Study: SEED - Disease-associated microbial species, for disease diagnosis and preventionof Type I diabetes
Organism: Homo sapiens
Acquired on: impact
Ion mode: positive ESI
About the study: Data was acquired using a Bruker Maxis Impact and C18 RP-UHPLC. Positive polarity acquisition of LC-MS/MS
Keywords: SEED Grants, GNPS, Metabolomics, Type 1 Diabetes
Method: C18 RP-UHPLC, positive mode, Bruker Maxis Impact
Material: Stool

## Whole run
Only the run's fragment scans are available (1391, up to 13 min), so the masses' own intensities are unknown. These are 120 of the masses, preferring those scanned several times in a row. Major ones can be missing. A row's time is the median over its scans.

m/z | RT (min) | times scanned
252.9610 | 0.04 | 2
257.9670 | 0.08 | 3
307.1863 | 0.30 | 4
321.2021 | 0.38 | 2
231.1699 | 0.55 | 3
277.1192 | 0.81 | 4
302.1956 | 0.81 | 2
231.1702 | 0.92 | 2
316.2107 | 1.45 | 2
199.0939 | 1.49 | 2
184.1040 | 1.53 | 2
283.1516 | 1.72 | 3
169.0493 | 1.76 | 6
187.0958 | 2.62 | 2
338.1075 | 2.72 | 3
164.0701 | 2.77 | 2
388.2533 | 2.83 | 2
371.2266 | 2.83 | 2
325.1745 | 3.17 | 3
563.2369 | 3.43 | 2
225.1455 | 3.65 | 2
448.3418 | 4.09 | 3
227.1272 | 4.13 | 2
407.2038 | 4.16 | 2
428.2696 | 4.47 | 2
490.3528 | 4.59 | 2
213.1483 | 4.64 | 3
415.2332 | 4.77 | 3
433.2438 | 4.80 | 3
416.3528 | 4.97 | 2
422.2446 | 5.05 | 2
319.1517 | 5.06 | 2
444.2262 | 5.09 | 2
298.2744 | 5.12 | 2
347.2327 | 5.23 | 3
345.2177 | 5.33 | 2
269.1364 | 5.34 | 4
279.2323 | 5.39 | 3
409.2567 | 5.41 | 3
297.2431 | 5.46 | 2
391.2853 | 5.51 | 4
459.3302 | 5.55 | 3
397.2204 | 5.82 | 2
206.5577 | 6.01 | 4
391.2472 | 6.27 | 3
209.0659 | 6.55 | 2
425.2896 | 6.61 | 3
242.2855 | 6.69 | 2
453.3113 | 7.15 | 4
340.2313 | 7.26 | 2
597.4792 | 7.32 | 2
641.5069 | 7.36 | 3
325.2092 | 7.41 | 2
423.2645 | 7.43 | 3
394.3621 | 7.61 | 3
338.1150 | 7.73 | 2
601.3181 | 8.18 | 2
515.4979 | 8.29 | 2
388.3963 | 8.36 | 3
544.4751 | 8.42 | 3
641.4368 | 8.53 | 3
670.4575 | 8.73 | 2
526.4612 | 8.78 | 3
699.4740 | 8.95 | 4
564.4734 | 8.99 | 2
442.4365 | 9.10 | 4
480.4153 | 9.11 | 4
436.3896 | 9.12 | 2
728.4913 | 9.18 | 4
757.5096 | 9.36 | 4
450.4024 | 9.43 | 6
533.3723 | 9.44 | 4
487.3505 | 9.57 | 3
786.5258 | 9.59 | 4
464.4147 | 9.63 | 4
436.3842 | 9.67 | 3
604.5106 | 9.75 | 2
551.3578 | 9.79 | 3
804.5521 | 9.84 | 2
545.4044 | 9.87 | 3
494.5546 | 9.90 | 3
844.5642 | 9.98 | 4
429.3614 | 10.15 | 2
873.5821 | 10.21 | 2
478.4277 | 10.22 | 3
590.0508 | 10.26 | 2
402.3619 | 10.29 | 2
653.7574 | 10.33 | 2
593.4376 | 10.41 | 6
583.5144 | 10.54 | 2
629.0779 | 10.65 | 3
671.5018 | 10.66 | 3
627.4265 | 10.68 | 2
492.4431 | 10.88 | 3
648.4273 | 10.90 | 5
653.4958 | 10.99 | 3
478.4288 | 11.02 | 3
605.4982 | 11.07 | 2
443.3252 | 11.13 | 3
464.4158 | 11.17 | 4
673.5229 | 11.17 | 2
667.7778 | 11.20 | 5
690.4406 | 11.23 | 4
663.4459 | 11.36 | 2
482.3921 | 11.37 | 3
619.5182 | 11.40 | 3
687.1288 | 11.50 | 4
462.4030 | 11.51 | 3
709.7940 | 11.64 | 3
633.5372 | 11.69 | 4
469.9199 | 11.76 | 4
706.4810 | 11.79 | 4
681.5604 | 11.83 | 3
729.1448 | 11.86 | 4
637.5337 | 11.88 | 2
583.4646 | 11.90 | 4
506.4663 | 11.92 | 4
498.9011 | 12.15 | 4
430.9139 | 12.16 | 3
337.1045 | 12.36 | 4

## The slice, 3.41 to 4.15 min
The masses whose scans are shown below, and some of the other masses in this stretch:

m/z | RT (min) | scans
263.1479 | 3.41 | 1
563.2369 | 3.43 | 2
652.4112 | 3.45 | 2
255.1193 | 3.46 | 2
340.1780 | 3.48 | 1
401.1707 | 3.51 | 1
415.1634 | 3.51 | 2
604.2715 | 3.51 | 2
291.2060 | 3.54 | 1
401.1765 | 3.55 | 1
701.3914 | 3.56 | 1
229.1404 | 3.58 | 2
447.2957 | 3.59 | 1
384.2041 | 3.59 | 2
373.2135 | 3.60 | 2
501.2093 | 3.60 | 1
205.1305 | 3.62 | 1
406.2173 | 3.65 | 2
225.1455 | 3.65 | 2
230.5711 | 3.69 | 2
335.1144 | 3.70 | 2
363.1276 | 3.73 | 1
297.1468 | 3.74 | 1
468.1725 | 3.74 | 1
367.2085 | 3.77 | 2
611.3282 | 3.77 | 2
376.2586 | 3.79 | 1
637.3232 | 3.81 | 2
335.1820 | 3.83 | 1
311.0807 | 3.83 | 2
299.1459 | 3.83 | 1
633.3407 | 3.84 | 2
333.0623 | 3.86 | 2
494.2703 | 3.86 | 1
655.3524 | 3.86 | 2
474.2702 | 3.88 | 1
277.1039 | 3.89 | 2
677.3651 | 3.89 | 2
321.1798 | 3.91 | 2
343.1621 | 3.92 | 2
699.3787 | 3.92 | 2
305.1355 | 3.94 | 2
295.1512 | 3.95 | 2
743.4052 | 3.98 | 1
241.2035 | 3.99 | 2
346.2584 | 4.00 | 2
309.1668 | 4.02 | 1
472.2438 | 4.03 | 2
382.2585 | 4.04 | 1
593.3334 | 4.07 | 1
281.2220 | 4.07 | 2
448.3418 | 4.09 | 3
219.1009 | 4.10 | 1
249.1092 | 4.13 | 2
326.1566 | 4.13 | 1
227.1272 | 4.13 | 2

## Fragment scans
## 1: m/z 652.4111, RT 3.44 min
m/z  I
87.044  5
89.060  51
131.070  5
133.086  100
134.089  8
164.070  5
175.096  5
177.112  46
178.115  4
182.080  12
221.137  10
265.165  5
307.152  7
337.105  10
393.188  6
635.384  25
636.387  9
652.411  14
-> [M+NH4]+ of C28H58O15, probably HO-PEG14-OH, OCCOCCOCCOCCOCCOCCOCCOCCOCCOCCOCCOCCOCCOCCO. Class: Organooxygen compounds.
Possible structures for C28H58O15 [M+NH4]+ (probability):
- HO-PEG14-OH, OCCOCCOCCOCCOCCOCCOCCOCCOCCOCCOCCOCCOCCOCCO, p=85%
- other, p=15%
Fragment ions:
- 87.044 C4H7O2+
- 89.060 C4H9O2+ (piece *CCOCCO)
- 131.070 C6H11O3+
- 133.086 C6H13O3+ (piece *CCOCCOCCO)
- 164.070 C9H10NO2+
- 175.096 C8H15O4+
- 177.112 C8H17O4+ (piece *CCOCCOCCOCCO)
- 182.080 C9H12NO3+
- 221.137 C10H21O5+ (piece *CCOCCOCCOCCOCCO)
- 265.165 C12H25O6+ (piece *CCOCCOCCOCCOCCOCCO)
- 635.384 C28H59O15+ (NH3 lost)
- 652.411 precursor

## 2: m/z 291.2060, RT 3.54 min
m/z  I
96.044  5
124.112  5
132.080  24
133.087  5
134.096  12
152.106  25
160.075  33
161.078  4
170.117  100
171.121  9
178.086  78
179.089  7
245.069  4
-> Best ion formula, uncertain: C17H27N2O2+. A better scan would help confirm this.
Fragment ions:
- 96.044 C5H6NO+
- 124.112 C8H14N+
- 132.080 C9H10N+
- 134.096 C9H12N+
- 152.106 C9H14NO+
- 160.075 C10H10NO+
- 170.117 C9H16NO2+
- 178.086 C10H12NO2+

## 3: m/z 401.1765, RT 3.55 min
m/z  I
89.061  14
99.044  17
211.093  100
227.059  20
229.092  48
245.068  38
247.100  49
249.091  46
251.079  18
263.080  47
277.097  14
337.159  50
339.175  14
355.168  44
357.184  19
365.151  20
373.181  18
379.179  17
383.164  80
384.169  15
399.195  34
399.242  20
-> Best ion formula, uncertain: C17H30NaO9+. A better scan would help confirm this.
Fragment ions:
- 89.061 C4H9O2+
- 99.044 C5H7O2+
- 211.093 C9H16NaO4+
- 229.092 C7H17O8+
- 245.068 C10H13O7+
- 337.159 C16H26NaO6+ (CH2O2 + H2O lost)
- 339.175 C16H28NaO6+ (CH2O3 lost)
- 373.181 C16H30NaO8+ (CO lost)
- 383.164 C17H28NaO8+ (H2O lost)

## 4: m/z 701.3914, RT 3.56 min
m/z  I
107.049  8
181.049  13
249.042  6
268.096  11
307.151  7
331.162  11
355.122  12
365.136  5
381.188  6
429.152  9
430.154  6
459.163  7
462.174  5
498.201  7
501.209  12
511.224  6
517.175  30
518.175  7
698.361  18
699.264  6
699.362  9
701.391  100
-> Likely HO-PEG15-OH, OCCOCCOCCOCCOCCOCCOCCOCCOCCOCCOCCOCCOCCOCCOCCO or a close isomer (C30H62O16, [M+Na]+). This ion alone may not settle the call.
Fragment ions:
- 107.049 C7H7O+
- 249.042 C12H9O6+
- 331.162 C12H27O10+
- 459.163 C15H32NaO14+
- 511.224 C18H39O16+
- 517.175 C17H34NaO16+
- 701.391 precursor

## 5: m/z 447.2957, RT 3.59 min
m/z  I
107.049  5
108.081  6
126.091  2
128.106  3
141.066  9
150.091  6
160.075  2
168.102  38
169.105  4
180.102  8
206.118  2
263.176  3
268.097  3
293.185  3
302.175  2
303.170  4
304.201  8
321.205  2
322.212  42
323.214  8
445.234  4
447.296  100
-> Best ion formula, uncertain: C24H39N4O4+.
Fragment ions:
- 107.049 C7H7O+
- 108.081 C7H10N+
- 126.091 C7H12NO+
- 128.106 C7H14NO+
- 141.066 C6H9N2O2+
- 150.091 C9H12NO+
- 160.075 C10H10NO+
- 168.102 C9H14NO2+
- 180.102 C10H14NO2+
- 206.118 C12H16NO2+
- 263.176 C15H23N2O2+
- 293.185 C16H25N2O3+
- 302.175 C18H24NO3+
- 303.170 C17H23N2O3+
- 304.201 C17H26N3O2+
- 321.205 C19H29O4+
- 322.212 C17H28N3O3+
- 447.296 precursor

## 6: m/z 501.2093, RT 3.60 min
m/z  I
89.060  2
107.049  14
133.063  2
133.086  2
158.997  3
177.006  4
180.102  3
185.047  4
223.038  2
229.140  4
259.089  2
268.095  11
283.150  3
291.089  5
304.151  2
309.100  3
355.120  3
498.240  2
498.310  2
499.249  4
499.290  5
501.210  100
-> Ion C25H34NaO9+, likely [M+Na]+ of C25H34O9; structure open. A better scan would help confirm this.
Possible structures for C25H34O9 [M+Na]+ (probability):
- OCC1OC(OC(CCc2ccc(O)cc2)CC(O)CCc2ccc(O)cc2)C(O)C(O)C1O, p=41%
- other, p=59%
Fragment ions:
- 89.060 C4H9O2+
- 107.049 C7H7O+
- 133.086 C6H13O3+
- 185.047 C8H9O5+
- 229.140 C10H22NaO4+
- 291.089 C15H15O6+
- 309.100 C15H17O7+
- 501.210 precursor

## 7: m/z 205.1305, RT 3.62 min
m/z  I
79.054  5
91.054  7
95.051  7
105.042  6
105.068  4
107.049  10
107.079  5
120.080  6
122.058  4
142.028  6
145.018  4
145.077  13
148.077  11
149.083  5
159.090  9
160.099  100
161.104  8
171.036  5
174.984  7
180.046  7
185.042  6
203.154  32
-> Ion C10H18N2NaO+, likely [M+Na]+ of C10H18N2O; structure open. This ion alone may not settle the call.
Fragment ions:
- 79.054 C6H7+
- 91.054 C7H7+
- 95.051 C6H7O+
- 105.042 C4H6N2Na+
- 107.049 C7H7O+
- 120.080 C8H10N+
- 159.090 C8H12N2Na+ (C2H6O lost)

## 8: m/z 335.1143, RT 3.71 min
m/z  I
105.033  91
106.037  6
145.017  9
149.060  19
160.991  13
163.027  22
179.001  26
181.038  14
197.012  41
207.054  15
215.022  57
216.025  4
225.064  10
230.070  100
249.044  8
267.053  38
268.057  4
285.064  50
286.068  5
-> Likely metal adduct ion.

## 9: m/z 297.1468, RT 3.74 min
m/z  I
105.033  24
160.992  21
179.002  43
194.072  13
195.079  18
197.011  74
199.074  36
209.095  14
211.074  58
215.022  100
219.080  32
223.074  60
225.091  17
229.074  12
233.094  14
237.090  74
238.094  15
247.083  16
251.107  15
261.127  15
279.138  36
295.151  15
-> Ion C19H21O3+, likely [M+H]+ of C19H20O3; structure open.
Possible structures (probability):
- acerogenin E, O=C1CCCCc2ccc(O)c(c2)-c2cc(ccc2O)CC1 as [M+H]+, p=9%
- Oc1ccc2cc1-c1cc(ccc1O)CCC(O)CC(O)CC2 as [M+H-H2O]+, p=4%
- other, p=87%
Fragment ions:
- 105.033 C7H5O+
- 195.079 C14H11O+
- 199.074 C13H11O2+ (C6H10O lost)
- 209.095 C15H13O+ (C4H8O2 lost)
- 211.074 C14H11O2+ (C5H10O lost)
- 219.080 C16H11O+
- 223.074 C15H11O2+ (C4H10O lost)
- 225.091 C15H13O2+ (C4H8O lost)
- 233.094 C17H13O+
- 237.090 C16H13O2+ (C3H8O lost)
- 251.107 C17H15O2+ (C2H6O lost)
- 261.127 C19H17O+ (2 H2O lost)
- 279.138 C19H19O2+ (H2O lost)

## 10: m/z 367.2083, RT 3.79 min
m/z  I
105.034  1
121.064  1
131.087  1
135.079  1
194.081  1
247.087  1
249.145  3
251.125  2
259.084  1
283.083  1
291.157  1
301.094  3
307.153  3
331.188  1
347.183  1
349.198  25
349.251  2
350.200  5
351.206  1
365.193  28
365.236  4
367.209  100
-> Best ion formula, uncertain: C18H32NaO6+. A better scan would help confirm this.

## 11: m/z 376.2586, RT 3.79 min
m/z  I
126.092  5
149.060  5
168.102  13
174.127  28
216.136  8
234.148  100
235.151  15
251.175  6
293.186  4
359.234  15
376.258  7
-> Ion C21H34N3O3+, likely [M+H]+ of C21H33N3O3; structure open.
Fragment ions:
- 126.092 C7H12NO+
- 149.060 C9H9O2+
- 168.102 C9H14NO2+
- 174.127 C12H16N+
- 234.148 C14H20NO2+
- 251.175 C14H23N2O2+
- 293.186 C16H25N2O3+ (C5H9N lost)
- 359.234 C21H31N2O3+ (NH3 lost)
- 376.258 precursor

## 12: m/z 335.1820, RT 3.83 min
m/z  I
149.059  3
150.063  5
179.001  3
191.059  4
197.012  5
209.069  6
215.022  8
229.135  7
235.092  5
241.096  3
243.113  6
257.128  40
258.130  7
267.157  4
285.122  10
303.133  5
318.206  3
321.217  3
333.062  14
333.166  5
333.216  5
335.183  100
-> Probably not a sample metabolite as such: calcium adduct ion, CaC13H31N2O5+.

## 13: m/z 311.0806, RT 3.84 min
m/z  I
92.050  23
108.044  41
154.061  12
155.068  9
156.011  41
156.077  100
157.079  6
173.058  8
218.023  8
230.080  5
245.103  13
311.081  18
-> [M+H]+ of C12H14N4O4S, probably Sulfadimethoxine, COc1cc(NS(=O)(=O)c2ccc(N)cc2)nc(OC)n1. Class: Benzene and substituted derivatives.
Possible structures for C12H14N4O4S [M+H]+ (probability):
- Sulfadimethoxine, COc1cc(NS(=O)(=O)c2ccc(N)cc2)nc(OC)n1, p=79%
- sulphamoprine, COc1cc(OC)nc(NS(=O)(=O)c2ccc(N)cc2)n1, p=9%
- Sulfadoxine, COc1ncnc(NS(=O)(=O)c2ccc(N)cc2)c1OC, p=5%
- other, p=7%
Fragment ions:
- 92.050 C6H6N+ (piece *c1ccc(N)cc1)
- 108.044 C6H6NO+
- 154.061 C6H8N3O2+ (piece *Nc1cc(OC)nc(OC)n1)
- 156.011 C6H6NO2S+ (piece *S(=O)(=O)c1ccc(N)cc1)
- 156.077 C6H10N3O2+ (piece *Nc1cc(OC)nc(OC)n1)
- 218.023 C6H8N3O4S+ (piece *S(=O)(=O)Nc1cc(OC)nc(OC)n1)
- 245.103 C12H13N4O2+ (H2O2S lost)
- 311.081 precursor

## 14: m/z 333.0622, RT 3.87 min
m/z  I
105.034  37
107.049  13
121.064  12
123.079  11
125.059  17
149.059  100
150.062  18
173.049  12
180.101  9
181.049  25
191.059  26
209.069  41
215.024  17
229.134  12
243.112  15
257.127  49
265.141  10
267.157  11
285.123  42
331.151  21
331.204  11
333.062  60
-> Comes out with scan 13, and the two masses fit one molecule, C12H14N4O4S, as [M+H]+ there and [M+Na]+ here. Tentatively Sulfadimethoxine, COc1cc(NS(=O)(=O)c2ccc(N)cc2)nc(OC)n1 or a related isomer (C12H14N4O4S, [M+Na]+). A better scan would help confirm this.
Possible structures for C12H14N4O4S [M+Na]+ (probability):
- Sulfadimethoxine, COc1cc(NS(=O)(=O)c2ccc(N)cc2)nc(OC)n1, p=23%
- other, p=77%
Fragment ions:
- 105.034 C7H5O+
- 173.049 C5H9N4OS+
- 180.101 C10H14NO2+
- 333.062 precursor

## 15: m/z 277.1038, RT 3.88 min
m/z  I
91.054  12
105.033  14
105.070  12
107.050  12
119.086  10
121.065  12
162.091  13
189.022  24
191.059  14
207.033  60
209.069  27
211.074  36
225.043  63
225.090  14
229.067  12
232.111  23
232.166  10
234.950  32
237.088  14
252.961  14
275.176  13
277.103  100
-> Likely inorganic or metal-containing ion. A better scan would help confirm this.

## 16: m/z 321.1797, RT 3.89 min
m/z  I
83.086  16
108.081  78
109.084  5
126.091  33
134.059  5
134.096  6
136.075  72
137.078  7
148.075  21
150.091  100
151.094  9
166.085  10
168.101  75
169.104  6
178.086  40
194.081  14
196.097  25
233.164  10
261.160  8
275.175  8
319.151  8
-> Ion C17H25N2O4+, likely [M+H]+ of C17H24N2O4; structure open. A better scan would help confirm this.
Fragment ions:
- 83.086 C6H11+
- 108.081 C7H10N+
- 126.091 C7H12NO+
- 134.059 C8H8NO+
- 134.096 C9H12N+
- 136.075 C8H10NO+
- 148.075 C9H10NO+
- 150.091 C9H12NO+
- 166.085 C9H12NO2+
- 168.101 C9H14NO2+
- 178.086 C10H12NO2+
- 194.081 C10H12NO3+
- 196.097 C10H14NO3+
- 233.164 C14H21N2O+ (C3H4O3 lost)
- 261.160 C15H21N2O2+ (C2H4O2 lost)
- 275.175 C16H23N2O2+ (CH2O2 lost)

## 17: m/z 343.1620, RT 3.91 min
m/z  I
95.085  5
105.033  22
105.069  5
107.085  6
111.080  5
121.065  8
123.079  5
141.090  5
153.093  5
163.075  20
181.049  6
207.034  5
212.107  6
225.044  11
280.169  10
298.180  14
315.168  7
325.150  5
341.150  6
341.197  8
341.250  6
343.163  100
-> Appears at about the same time as scan 16, and the two masses fit one molecule, C17H24N2O4, as [M+H]+ there and [M+Na]+ here. Without that clue: Best ion formula, uncertain: C19H23N2O4+. A better scan would help confirm this.
Fragment ions:
- 95.085 C7H11+
- 105.033 C7H5O+
- 105.069 C8H9+
- 107.085 C8H11+
- 111.080 C7H11O+
- 121.065 C8H9O+
- 123.079 C8H11O+
- 141.090 C8H13O2+
- 153.093 C9H13O2+
- 163.075 C10H11O2+
- 181.049 C9H9O4+
- 212.107 C14H14NO+
- 315.168 C18H23N2O3+ (CO lost)
- 343.163 precursor

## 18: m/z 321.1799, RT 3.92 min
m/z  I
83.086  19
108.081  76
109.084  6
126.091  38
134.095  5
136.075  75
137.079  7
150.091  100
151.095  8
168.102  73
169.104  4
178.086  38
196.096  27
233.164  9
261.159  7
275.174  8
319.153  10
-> Ion C17H25N2O4+, likely [M+H]+ of C17H24N2O4; structure open.
Fragment ions:
- 83.086 C6H11+
- 108.081 C7H10N+
- 126.091 C7H12NO+
- 134.095 C9H12N+
- 136.075 C8H10NO+
- 150.091 C9H12NO+
- 168.102 C9H14NO2+
- 178.086 C10H12NO2+
- 196.096 C10H14NO3+
- 233.164 C14H21N2O+ (C3H4O3 lost)
- 261.159 C15H21N2O2+ (C2H4O2 lost)
- 275.174 C16H23N2O2+ (CH2O2 lost)

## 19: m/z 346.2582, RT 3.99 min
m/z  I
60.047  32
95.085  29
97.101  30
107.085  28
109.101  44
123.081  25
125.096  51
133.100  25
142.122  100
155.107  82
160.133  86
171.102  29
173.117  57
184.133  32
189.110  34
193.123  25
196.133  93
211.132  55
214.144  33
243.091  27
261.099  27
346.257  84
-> Ion C18H36NO5+, likely [M+H]+ of C18H35NO5; structure open.
Fragment ions:
- 95.085 C7H11+
- 97.101 C7H13+
- 107.085 C8H11+
- 109.101 C8H13+
- 123.081 C8H11O+
- 125.096 C8H13O+
- 133.100 C10H13+
- 142.122 C8H16NO+
- 155.107 C9H15O2+
- 160.133 C8H18NO2+
- 171.102 C9H15O3+
- 173.117 C9H17O3+
- 184.133 C10H18NO2+
- 189.110 C9H17O4+
- 214.144 C11H20NO3+
- 346.257 precursor

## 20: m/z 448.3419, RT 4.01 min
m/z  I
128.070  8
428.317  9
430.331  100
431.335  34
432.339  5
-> Composition C27H46NO4+; not identified further. Class: Steroids and steroid derivatives.
Fragment ions:
- 128.070 C6H10NO2+
- 430.331 C27H44NO3+ (H2O lost)

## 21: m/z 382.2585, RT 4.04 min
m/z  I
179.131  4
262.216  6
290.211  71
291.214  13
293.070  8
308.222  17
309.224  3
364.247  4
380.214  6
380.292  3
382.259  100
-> Ion C21H36NO5+, likely [M+H]+ of C21H35NO5; structure open.
Fragment ions:
- 262.216 C17H28NO+
- 290.211 C18H28NO2+ (C3H8O3 lost)
- 308.222 C18H30NO3+ (C3H6O2 lost)
- 364.247 C21H34NO4+ (H2O lost)
- 382.259 precursor

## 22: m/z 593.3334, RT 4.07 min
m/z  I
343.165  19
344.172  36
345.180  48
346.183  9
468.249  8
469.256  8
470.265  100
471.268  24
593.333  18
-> Ion C33H45N4O6+, likely [M+H]+ of C33H44N4O6; structure open. Class: Tetrapyrroles and derivatives.
Possible structures for C33H44N4O6 [M+H]+ (probability):
- Urobilinogen, CCC1=C(C)C(Cc2[nH]c(Cc3[nH]c(CC4NC(=O)C(C)=C4CC)c(C)c3CCC(=O)O)c(CCC(=O)O)c2C)NC1=O, p=49%
- CCC1=C(C)C(Cc2[nH]c(Cc3[nH]c(CC4NC(=O)C(CC)=C4C)c(C)c3CCC(=O)O)c(CCC(=O)O)c2C)NC1=O, p=3%
- CCC=C(C)C(Cc1[nH]c(C=C2N=C(CC3NC(=O)C(C)=C3CC)C(C)=C2CCC(=O)O)c(CCC(=O)O)c1C)NC=O, p=3%
- other, p=45%
Fragment ions:
- 469.256 C28H37O6+
- 593.333 precursor

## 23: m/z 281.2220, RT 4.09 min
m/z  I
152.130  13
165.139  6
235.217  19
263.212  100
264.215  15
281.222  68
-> Best ion formula, uncertain: C16H29N2O2+.
Fragment ions:
- 165.139 C10H17N2+
- 235.217 C15H27N2+ (CH2O2 lost)
- 263.212 C16H27N2O+ (H2O lost)
- 281.222 precursor

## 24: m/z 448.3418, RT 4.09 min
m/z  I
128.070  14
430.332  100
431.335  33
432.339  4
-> Composition C27H46NO4+; not identified further. Class: Steroids and steroid derivatives.
Fragment ions:
- 128.070 C6H10NO2+
- 430.332 C27H44NO3+ (H2O lost)

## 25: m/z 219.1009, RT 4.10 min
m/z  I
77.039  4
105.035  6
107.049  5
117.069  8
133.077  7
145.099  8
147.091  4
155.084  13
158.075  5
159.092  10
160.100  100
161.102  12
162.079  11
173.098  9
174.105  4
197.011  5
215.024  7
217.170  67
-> Composition C13H15O3+; not identified further. A better scan would help confirm this. Much of the strong signal is not assigned to this ion.

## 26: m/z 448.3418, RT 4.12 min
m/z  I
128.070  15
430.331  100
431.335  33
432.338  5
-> Composition C27H46NO4+; not identified further. Class: Steroids and steroid derivatives.
Fragment ions:
- 128.070 C6H10NO2+
- 430.331 C27H44NO3+ (H2O lost)

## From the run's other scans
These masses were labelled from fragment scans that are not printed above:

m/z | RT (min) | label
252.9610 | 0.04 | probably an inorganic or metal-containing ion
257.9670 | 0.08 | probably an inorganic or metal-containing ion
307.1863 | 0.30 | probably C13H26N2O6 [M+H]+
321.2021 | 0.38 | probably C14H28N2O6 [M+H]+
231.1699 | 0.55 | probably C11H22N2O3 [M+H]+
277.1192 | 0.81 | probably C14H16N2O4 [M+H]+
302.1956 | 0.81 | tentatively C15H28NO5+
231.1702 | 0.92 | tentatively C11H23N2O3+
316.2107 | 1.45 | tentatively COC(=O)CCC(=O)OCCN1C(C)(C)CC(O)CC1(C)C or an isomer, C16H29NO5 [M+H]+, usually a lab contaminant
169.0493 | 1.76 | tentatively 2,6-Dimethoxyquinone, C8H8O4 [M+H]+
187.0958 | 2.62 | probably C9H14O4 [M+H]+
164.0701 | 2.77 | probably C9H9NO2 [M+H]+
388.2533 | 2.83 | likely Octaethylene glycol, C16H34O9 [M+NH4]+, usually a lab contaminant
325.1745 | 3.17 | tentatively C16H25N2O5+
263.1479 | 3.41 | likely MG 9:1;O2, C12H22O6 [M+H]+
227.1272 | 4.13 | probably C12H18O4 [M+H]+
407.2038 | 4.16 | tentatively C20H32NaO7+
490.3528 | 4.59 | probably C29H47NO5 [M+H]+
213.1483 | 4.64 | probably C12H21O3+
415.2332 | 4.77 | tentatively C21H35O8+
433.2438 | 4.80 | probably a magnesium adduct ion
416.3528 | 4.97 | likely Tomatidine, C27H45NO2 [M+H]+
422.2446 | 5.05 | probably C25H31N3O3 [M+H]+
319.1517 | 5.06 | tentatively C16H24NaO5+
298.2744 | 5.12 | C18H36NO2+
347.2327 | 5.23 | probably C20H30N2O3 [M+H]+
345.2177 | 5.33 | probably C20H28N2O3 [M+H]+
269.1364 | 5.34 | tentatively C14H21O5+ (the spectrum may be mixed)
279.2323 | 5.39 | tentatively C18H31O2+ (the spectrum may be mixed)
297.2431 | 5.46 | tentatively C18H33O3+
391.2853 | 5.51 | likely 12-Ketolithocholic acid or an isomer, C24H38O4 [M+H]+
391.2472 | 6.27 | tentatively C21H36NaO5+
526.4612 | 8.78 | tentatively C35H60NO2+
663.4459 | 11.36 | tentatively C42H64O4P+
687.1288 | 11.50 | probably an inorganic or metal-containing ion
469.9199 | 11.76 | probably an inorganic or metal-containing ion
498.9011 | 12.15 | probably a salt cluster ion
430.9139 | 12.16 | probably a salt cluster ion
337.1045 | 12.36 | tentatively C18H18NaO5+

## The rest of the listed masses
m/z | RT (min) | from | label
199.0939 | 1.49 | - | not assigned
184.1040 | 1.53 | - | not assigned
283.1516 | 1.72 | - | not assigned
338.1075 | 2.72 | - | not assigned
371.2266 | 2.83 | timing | probably [M+H]+ of the molecule that gives 388.2533 (likely Octaethylene glycol), usually a lab contaminant
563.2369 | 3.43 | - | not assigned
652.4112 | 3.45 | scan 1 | likely HO-PEG14-OH, C28H58O15 [M+NH4]+, usually a lab contaminant
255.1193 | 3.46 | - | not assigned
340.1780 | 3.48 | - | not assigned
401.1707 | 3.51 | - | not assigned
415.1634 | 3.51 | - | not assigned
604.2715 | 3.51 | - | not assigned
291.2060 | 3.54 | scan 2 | tentatively C17H27N2O2+
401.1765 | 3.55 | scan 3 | tentatively C17H30NaO9+
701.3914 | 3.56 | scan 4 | likely HO-PEG15-OH or an isomer, C30H62O16 [M+Na]+, usually a lab contaminant
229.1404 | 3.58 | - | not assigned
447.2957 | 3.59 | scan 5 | tentatively C24H39N4O4+
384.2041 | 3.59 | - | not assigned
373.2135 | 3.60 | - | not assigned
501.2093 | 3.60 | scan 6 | probably C25H34O9 [M+Na]+
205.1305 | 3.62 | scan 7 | probably C10H18N2O [M+Na]+
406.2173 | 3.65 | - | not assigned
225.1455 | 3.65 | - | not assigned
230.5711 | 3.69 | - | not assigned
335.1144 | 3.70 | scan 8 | probably a metal adduct ion
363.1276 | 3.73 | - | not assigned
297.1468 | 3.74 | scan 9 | probably C19H20O3 [M+H]+
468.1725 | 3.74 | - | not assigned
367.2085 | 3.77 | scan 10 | tentatively C18H32NaO6+
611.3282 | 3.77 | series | probably an ethoxylated polymer, in a series with steps of C2H4O
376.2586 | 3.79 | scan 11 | probably C21H33N3O3 [M+H]+
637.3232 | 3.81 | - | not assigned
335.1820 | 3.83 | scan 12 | probably a calcium adduct ion
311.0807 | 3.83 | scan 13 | likely Sulfadimethoxine, C12H14N4O4S [M+H]+, often an added standard
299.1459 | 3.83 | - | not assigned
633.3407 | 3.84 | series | probably an ethoxylated polymer, in a series with steps of C2H4O
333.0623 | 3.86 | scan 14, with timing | probably [M+Na]+ of the molecule that gives 311.0807 (likely Sulfadimethoxine), often an added standard
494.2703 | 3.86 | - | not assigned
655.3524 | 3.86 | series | probably an ethoxylated polymer, in a series with steps of C2H4O
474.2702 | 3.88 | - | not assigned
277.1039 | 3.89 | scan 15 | probably an inorganic or metal-containing ion
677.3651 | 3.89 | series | probably an ethoxylated polymer, in a series with steps of C2H4O
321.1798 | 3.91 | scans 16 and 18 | probably C17H24N2O4 [M+H]+
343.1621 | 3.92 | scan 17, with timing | tentatively C19H23N2O4+, though it may just be [M+Na]+ of the molecule that gives 321.1798 (C17H24N2O4)
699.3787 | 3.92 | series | probably an ethoxylated polymer, in a series with steps of C2H4O
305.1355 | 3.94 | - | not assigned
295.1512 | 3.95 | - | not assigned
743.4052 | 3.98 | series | probably an ethoxylated polymer, in a series with steps of C2H4O
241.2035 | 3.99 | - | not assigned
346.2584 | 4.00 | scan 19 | probably C18H35NO5 [M+H]+
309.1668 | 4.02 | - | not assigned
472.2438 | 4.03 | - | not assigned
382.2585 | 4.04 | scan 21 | probably C21H35NO5 [M+H]+
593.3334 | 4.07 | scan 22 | probably C33H44N4O6 [M+H]+
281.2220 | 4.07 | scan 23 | tentatively C16H29N2O2+
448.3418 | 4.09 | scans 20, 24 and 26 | C27H46NO4+
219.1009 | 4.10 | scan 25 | probably C13H15O3+ (the spectrum may be mixed)
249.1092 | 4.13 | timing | probably [M+Na]+ of the molecule that gives 227.1272 (C12H18O4)
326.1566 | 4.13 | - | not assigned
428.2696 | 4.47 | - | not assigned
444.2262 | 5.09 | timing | probably [M+Na]+ of the molecule that gives 422.2446 (C25H31N3O3)
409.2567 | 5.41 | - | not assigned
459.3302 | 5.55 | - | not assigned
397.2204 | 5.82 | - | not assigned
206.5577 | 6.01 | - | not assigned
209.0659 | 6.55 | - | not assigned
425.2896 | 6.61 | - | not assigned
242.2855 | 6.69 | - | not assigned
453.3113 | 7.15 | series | probably an ethoxylated polymer, in a series with steps of C2H4O
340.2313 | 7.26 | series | probably an ethoxylated polymer, in a series with steps of C2H4O
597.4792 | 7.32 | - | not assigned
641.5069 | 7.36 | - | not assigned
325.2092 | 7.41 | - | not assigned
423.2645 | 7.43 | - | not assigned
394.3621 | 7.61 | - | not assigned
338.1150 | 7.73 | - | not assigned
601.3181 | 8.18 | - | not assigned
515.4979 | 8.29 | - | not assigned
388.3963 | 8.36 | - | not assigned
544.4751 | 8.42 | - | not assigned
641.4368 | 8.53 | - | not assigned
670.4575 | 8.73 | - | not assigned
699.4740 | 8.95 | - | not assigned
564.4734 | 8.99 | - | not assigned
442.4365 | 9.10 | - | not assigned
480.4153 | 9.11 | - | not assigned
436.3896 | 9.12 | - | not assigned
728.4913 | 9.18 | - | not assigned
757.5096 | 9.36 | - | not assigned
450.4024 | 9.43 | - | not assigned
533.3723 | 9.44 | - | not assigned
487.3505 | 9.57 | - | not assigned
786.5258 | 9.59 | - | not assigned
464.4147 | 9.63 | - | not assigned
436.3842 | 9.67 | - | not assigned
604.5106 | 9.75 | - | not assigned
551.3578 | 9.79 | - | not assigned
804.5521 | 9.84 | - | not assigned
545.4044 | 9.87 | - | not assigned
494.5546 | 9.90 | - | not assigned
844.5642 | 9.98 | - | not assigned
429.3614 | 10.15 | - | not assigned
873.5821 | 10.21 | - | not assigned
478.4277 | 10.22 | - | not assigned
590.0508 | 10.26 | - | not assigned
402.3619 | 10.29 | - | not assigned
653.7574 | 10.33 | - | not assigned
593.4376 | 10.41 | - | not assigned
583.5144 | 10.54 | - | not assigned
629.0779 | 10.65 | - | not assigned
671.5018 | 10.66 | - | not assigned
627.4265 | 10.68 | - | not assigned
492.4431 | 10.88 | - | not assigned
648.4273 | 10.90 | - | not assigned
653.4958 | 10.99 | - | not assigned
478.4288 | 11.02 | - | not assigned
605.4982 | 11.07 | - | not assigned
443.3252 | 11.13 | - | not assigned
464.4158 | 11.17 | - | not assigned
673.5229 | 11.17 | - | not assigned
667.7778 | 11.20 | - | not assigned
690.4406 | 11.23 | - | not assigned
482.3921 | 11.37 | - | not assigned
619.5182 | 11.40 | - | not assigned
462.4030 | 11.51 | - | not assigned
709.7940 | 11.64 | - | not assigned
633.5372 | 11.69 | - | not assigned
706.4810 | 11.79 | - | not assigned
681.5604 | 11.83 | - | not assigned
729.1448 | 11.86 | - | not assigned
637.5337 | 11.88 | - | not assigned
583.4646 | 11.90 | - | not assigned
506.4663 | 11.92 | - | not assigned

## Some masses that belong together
- At 2.83 min, 2 masses probably come from one molecule, likely Octaethylene glycol (C16H34O9), usually a lab contaminant: 388.2533 [M+NH4]+ and 371.2266 [M+H]+.
- At 3.83 min, 2 masses probably come from one molecule, likely Sulfadimethoxine (C12H14N4O4S), often an added standard: 311.0807 [M+H]+ and 333.0623 [M+Na]+.
- At 4.13 min, 2 masses probably come from one molecule, C12H18O4: 227.1272 [M+H]+ and 249.1092 [M+Na]+.
- At 5.05 min, 2 masses probably come from one molecule, C25H31N3O3: 422.2446 [M+H]+ and 444.2262 [M+Na]+.